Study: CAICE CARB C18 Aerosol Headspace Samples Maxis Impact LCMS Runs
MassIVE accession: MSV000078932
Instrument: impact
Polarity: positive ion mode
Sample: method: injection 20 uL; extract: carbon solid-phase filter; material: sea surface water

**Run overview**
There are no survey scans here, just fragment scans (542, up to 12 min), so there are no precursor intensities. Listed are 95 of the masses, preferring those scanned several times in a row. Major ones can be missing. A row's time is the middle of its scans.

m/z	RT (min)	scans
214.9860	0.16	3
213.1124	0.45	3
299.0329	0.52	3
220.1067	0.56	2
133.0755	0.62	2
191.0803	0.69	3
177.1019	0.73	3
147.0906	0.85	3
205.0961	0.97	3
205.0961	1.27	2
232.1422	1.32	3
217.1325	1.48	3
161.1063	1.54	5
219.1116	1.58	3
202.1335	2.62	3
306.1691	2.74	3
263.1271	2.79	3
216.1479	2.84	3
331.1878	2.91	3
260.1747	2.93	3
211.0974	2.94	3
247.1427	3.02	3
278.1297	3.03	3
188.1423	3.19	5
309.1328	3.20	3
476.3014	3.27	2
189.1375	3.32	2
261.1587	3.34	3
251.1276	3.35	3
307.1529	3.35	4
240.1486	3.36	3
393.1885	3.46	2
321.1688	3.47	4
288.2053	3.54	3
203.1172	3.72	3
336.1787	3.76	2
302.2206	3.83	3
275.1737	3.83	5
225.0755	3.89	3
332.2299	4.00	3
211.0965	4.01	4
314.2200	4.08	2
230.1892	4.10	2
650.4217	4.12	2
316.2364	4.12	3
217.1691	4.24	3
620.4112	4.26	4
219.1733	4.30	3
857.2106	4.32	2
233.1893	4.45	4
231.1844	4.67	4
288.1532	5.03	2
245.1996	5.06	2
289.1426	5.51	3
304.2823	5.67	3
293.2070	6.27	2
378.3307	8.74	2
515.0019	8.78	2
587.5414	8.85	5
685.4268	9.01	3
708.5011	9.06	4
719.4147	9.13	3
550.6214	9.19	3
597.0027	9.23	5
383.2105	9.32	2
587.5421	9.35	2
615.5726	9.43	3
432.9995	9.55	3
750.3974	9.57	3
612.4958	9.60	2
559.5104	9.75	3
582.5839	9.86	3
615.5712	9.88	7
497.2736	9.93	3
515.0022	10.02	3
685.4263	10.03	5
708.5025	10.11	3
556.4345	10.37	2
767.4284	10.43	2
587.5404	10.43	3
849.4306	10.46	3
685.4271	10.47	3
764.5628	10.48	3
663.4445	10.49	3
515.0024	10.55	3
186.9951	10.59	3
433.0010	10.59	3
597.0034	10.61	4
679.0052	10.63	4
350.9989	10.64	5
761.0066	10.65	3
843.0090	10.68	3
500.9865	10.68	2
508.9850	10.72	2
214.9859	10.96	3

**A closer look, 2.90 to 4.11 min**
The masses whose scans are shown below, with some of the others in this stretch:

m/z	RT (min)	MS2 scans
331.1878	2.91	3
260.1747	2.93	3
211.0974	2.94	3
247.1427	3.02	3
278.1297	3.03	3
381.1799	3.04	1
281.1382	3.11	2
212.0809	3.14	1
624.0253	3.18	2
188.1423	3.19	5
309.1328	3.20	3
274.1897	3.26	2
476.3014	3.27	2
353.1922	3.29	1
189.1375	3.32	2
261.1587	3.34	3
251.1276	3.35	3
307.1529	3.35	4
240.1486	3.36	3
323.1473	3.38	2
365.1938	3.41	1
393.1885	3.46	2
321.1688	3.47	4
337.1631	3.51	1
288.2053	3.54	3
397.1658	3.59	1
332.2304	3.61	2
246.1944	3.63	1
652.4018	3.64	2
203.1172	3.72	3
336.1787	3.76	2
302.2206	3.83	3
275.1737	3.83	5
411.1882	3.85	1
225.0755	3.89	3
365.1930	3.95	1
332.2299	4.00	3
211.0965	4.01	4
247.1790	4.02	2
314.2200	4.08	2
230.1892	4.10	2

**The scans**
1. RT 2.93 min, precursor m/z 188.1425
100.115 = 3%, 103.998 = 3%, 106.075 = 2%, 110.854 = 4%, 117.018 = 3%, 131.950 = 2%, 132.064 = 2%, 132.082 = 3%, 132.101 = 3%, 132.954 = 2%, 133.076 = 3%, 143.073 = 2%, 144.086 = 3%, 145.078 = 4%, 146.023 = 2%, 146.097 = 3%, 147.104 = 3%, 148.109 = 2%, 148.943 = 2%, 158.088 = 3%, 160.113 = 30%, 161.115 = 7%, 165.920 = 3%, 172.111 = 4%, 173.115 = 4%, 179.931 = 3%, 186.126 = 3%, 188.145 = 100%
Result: C13H18N+; most likely C13H17N as [M+H]+. No structure assigned.

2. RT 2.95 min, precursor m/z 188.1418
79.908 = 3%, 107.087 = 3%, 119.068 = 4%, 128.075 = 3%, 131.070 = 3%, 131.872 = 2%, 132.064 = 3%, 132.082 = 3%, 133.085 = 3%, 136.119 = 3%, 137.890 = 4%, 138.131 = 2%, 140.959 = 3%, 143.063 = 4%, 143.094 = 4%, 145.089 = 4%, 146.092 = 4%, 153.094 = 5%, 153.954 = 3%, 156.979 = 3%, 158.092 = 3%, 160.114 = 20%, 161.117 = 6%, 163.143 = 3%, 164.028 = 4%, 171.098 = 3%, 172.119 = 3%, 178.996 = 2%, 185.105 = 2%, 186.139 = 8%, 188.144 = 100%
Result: Best ion formula, uncertain: C13H18N+.

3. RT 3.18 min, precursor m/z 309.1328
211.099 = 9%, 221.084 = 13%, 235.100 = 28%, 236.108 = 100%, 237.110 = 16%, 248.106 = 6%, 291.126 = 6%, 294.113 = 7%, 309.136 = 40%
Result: Likely metal adduct ion.

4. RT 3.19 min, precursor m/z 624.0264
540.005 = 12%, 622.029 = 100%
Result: Likely inorganic or metal-containing ion. This scan alone may not settle the call.

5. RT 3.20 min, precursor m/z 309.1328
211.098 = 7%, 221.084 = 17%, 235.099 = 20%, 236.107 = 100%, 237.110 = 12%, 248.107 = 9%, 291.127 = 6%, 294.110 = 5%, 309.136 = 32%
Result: Likely metal adduct ion.

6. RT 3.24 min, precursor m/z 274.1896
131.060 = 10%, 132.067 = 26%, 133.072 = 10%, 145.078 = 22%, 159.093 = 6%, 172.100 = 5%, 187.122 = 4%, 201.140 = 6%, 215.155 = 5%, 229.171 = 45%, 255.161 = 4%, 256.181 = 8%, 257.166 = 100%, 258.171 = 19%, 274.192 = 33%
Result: Best ion formula, uncertain: C16H24N3O+.
Structure candidates for C16H23N3O [M+H]+, most likely first:
NC(=O)CCCCCCCCc1nc2ccccc2[nH]1 (in silico): 0.16
other: 0.84
Peak assignments:
131.060 C8H7N2+
145.078 C9H9N2+
159.093 C10H11N2+
187.122 C12H15N2+ loss of C4H9NO
201.140 C13H17N2+ loss of C3H7NO
215.155 C14H19N2+ loss of C2H5NO
229.171 C15H21N2+ loss of CH3NO
256.181 C16H22N3+ loss of H2O
257.166 C16H21N2O+ loss of NH3
274.192 C16H24N3O+ (precursor)

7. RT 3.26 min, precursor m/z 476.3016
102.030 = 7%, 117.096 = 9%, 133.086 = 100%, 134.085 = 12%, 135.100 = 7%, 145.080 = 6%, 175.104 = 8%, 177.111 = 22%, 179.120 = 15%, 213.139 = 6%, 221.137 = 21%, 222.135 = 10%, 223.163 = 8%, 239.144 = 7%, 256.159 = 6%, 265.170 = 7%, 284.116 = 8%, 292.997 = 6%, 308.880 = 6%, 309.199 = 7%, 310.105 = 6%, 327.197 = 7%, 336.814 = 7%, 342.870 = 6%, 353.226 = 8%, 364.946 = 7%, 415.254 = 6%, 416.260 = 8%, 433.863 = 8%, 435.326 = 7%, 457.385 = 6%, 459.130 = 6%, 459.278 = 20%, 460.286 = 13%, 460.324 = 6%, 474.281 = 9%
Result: [M+NH4]+ of C20H42O11, probably decaethylene glycol, OCCOCCOCCOCCOCCOCCOCCOCCOCCOCCO. This scan alone may not settle the call.
Structure candidates for C20H42O11 [M+NH4]+, most likely first:
decaethylene glycol, OCCOCCOCCOCCOCCOCCOCCOCCOCCOCCO: 0.79
other: 0.21
Peak assignments:
133.086 C6H13O3+ (*CCOCCOCCO)
135.100 C6H15O3+ (*CCOCCOCCO)
177.111 C8H17O4+ (*CCOCCOCCOCCO)
221.137 C10H21O5+ (*CCOCCOCCOCCOCCO)
222.135 C9H20NO5+
239.144 C17H19O+
415.254 C18H39O10+ (*OCCOCCOCCOCCOCCOCCOCCOCCOCCO)
459.278 C20H43O11+ loss of NH3

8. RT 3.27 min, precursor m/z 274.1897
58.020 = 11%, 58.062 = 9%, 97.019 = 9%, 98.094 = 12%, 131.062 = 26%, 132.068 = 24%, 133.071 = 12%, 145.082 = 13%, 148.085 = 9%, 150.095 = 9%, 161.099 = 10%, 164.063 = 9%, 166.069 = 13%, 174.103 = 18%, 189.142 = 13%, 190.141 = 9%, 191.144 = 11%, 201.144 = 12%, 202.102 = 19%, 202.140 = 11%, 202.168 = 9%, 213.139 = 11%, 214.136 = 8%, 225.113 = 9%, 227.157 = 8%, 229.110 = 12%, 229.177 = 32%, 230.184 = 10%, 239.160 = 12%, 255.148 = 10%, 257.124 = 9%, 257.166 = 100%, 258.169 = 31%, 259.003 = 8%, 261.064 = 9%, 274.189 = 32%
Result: Best ion formula, uncertain: C16H24N3O+. This scan alone may not settle the call.

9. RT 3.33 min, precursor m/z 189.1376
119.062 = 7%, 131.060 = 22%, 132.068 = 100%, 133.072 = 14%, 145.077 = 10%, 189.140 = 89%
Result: [M+H]+ of C12H16N2; best candidate, uncertain: 2-pentyl-1H-benzimidazole, CCCCCc1nc2ccccc2[nH]1.
Structure candidates for C12H16N2 [M+H]+, most likely first:
2-pentyl-1H-benzimidazole, CCCCCc1nc2ccccc2[nH]1: 0.62
2-(3-methylbutyl)-1H-pyrrolo[2,3-b]pyridine, CC(C)CCc1cc2cccnc2[nH]1: 0.05
other: 0.33
Peak assignments:
119.062 C7H7N2+ loss of C5H10
131.060 C8H7N2+ loss of C4H10
145.077 C9H9N2+ loss of C3H8
189.140 C12H17N2+ (precursor)

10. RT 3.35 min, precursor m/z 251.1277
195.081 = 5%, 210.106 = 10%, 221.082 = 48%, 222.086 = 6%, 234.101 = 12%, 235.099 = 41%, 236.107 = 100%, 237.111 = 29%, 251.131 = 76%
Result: C15H15N4+; most likely C15H14N4 as [M+H]+. No structure assigned.
Peak assignments:
221.082 C13H9N4+ loss of C2H6
234.101 C15H12N3+ loss of NH3
235.099 C14H11N4+ loss of CH4
251.131 C15H15N4+ (precursor)

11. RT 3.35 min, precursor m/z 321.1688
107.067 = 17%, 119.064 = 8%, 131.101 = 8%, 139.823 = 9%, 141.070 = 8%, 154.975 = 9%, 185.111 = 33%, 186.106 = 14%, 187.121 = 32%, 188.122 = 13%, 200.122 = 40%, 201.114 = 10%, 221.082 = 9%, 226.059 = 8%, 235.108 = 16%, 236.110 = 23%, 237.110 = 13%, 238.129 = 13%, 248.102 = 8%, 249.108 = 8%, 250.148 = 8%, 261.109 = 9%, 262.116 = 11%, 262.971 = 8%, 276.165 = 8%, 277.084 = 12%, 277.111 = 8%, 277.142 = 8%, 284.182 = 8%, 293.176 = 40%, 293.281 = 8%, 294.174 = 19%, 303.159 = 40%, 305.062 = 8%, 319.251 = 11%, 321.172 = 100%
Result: Neutral losses: H2O to 303.159, CO to 293.176.

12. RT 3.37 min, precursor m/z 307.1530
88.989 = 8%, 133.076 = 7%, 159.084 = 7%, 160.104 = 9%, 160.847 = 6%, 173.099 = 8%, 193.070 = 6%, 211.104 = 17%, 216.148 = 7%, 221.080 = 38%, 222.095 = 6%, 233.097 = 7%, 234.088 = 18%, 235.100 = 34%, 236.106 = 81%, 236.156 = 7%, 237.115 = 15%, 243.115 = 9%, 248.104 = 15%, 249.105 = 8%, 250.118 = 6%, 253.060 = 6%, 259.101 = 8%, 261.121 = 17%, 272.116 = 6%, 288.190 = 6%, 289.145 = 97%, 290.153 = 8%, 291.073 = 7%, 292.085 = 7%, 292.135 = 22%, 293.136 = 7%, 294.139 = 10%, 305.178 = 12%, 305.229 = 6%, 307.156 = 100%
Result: Neutral losses: H2O to 289.145. Tentative formulas, best first: C18H19N4O+ 0.41.

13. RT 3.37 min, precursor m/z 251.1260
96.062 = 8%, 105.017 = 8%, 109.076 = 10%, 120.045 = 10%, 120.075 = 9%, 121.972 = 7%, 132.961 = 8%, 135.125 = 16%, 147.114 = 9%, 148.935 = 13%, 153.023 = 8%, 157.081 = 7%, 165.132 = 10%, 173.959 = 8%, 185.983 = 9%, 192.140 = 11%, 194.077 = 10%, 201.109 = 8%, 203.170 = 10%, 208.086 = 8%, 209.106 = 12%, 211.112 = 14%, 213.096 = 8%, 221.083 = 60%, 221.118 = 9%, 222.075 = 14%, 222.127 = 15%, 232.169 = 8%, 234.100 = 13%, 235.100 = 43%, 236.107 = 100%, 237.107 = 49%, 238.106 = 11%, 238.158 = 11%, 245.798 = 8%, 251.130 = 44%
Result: C15H15N4+; most likely C15H14N4 as [M+H]+. No structure assigned. This scan alone may not settle the call.
Peak assignments:
109.076 C6H9N2+
208.086 C13H10N3+ loss of C2H5N
209.106 C14H13N2+ loss of CH2N2
221.083 C13H9N4+ loss of C2H6
235.100 C14H11N4+ loss of CH4
251.130 C15H15N4+ (precursor)

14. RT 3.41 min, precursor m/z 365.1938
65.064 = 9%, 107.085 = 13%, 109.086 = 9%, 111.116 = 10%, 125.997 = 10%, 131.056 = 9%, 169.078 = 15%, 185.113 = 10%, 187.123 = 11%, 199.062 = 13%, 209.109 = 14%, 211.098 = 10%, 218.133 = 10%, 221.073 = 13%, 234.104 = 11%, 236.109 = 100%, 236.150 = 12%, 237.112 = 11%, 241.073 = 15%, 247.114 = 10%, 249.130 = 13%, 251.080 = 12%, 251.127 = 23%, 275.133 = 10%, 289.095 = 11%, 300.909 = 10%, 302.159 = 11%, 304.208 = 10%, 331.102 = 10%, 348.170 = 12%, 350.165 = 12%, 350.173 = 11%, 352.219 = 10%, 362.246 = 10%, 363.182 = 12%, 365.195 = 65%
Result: Neutral losses: NH3 to 348.170. Low-mass fragments fit 111.116 C8H15+. Tentative formulas, best first: C21H25N4O2+ 0.30.

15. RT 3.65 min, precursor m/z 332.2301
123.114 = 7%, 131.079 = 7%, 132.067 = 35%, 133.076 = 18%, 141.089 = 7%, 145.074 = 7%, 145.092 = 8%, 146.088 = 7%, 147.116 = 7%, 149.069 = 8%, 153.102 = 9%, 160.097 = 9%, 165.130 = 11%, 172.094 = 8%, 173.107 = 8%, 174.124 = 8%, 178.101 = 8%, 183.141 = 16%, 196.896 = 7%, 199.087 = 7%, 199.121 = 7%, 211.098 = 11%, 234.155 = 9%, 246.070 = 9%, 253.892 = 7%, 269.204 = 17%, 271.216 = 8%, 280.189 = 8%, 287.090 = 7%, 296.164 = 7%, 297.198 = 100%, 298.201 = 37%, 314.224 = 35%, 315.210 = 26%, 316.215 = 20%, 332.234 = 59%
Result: Neutral losses: H2O to 314.224. Tentative formulas, best first: C19H30N3O2+ 0.12.

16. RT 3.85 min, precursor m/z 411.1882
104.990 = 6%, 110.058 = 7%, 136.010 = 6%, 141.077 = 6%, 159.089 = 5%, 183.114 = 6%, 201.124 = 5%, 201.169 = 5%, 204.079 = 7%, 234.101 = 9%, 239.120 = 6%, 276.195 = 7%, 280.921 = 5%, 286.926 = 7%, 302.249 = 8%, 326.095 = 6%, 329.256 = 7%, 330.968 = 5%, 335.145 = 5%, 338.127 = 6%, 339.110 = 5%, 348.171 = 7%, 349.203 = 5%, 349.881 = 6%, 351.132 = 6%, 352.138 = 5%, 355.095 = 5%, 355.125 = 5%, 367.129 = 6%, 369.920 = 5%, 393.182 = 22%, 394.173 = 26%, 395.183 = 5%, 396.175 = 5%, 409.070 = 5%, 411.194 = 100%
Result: Neutral losses: H2O to 393.182, C4H8 to 355.125.

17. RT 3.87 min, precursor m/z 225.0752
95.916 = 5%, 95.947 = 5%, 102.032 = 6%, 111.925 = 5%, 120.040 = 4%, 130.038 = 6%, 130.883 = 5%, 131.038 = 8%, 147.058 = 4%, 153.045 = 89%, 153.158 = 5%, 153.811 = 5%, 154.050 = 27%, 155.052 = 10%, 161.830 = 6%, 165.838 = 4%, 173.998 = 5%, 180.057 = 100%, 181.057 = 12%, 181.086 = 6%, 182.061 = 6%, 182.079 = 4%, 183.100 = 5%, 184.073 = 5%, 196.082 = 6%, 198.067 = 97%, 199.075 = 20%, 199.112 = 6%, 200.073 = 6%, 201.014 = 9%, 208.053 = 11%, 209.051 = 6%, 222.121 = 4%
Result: C12H9N4O+; most likely C12H8N4O as [M+H]+. No structure assigned.
Peak assignments:
102.032 C7H4N+
180.057 C11H6N3+ loss of CH3NO
198.067 C11H8N3O+ loss of HCN

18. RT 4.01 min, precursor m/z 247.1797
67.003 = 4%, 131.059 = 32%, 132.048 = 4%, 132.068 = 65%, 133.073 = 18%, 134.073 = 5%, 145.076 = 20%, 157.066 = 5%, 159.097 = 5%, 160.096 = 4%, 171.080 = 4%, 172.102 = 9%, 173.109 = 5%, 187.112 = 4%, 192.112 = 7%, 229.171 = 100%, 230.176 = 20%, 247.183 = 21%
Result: C15H23N2O+; most likely C15H22N2O as [M+H]+. No structure assigned. Likely class: Benzimidazoles.
Peak assignments:
131.059 C8H7N2+
145.076 C9H9N2+
173.109 C11H13N2+ loss of C4H10O
187.112 C13H15O+ loss of C2H8N2
229.171 C15H21N2+ loss of H2O
247.183 C15H23N2O+ (precursor)

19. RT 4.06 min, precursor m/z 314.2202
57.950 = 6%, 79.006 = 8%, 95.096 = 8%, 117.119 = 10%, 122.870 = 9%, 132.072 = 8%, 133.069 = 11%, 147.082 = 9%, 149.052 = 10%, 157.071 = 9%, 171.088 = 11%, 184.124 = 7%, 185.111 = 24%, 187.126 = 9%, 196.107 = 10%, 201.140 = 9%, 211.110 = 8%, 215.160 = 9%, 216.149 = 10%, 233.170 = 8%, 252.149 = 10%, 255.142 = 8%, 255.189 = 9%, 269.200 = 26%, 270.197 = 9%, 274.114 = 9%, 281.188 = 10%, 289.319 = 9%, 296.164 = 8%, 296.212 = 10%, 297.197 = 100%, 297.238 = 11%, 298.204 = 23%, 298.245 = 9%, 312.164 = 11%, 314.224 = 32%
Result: Neutral losses: NH3 to 297.197, H2O to 296.212, CH3NO to 269.200. Tentative formulas, best first: C19H28N3O+ 0.83. Top candidate: [M+H]+ of C19H27N3O. Under C19H28N3O+: fragment formulas: 297.197 C19H25N2O+, 296.212 C19H26N3+, 270.197 C17H24N3+, 269.200 C18H25N2+, 252.149 C16H18N3+, 216.149 C13H18N3+, 211.110 C15H15O+, 201.140 C13H17N2+, 147.082 C10H11O+.

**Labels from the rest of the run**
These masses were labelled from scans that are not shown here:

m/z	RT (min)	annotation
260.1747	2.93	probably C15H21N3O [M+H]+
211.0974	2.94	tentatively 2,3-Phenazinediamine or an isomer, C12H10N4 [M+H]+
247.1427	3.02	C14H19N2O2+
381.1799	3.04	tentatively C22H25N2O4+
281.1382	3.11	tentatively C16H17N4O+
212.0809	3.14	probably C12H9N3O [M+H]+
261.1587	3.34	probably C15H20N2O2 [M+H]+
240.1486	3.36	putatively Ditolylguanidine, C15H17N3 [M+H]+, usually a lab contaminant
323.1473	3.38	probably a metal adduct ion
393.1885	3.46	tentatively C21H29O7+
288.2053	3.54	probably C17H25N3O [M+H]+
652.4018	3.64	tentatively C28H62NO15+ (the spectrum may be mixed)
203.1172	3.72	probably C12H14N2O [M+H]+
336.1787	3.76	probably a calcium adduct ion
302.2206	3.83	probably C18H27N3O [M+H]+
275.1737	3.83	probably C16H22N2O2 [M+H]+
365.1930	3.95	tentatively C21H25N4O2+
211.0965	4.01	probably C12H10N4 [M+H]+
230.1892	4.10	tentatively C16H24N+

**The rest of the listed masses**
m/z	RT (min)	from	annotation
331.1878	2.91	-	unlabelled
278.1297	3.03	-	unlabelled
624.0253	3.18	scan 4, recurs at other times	probably an inorganic or metal-containing ion (perhaps background, or a peak's tail)
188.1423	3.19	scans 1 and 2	probably C13H17N [M+H]+
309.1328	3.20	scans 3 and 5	probably a metal adduct ion
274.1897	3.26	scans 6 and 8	tentatively C16H24N3O+
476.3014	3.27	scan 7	likely decaethylene glycol, C20H42O11 [M+NH4]+, usually a lab contaminant
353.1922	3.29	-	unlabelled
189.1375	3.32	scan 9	tentatively 2-pentyl-1H-benzimidazole, C12H16N2 [M+H]+
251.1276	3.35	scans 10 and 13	probably C15H14N4 [M+H]+
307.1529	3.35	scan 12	unlabelled
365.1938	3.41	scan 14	unlabelled
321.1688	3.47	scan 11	unlabelled
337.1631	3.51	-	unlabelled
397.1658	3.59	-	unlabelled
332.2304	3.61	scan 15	unlabelled
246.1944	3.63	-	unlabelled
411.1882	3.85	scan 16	unlabelled
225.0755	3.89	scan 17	probably C12H8N4O [M+H]+
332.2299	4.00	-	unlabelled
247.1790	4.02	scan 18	probably C15H22N2O [M+H]+
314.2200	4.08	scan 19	unlabelled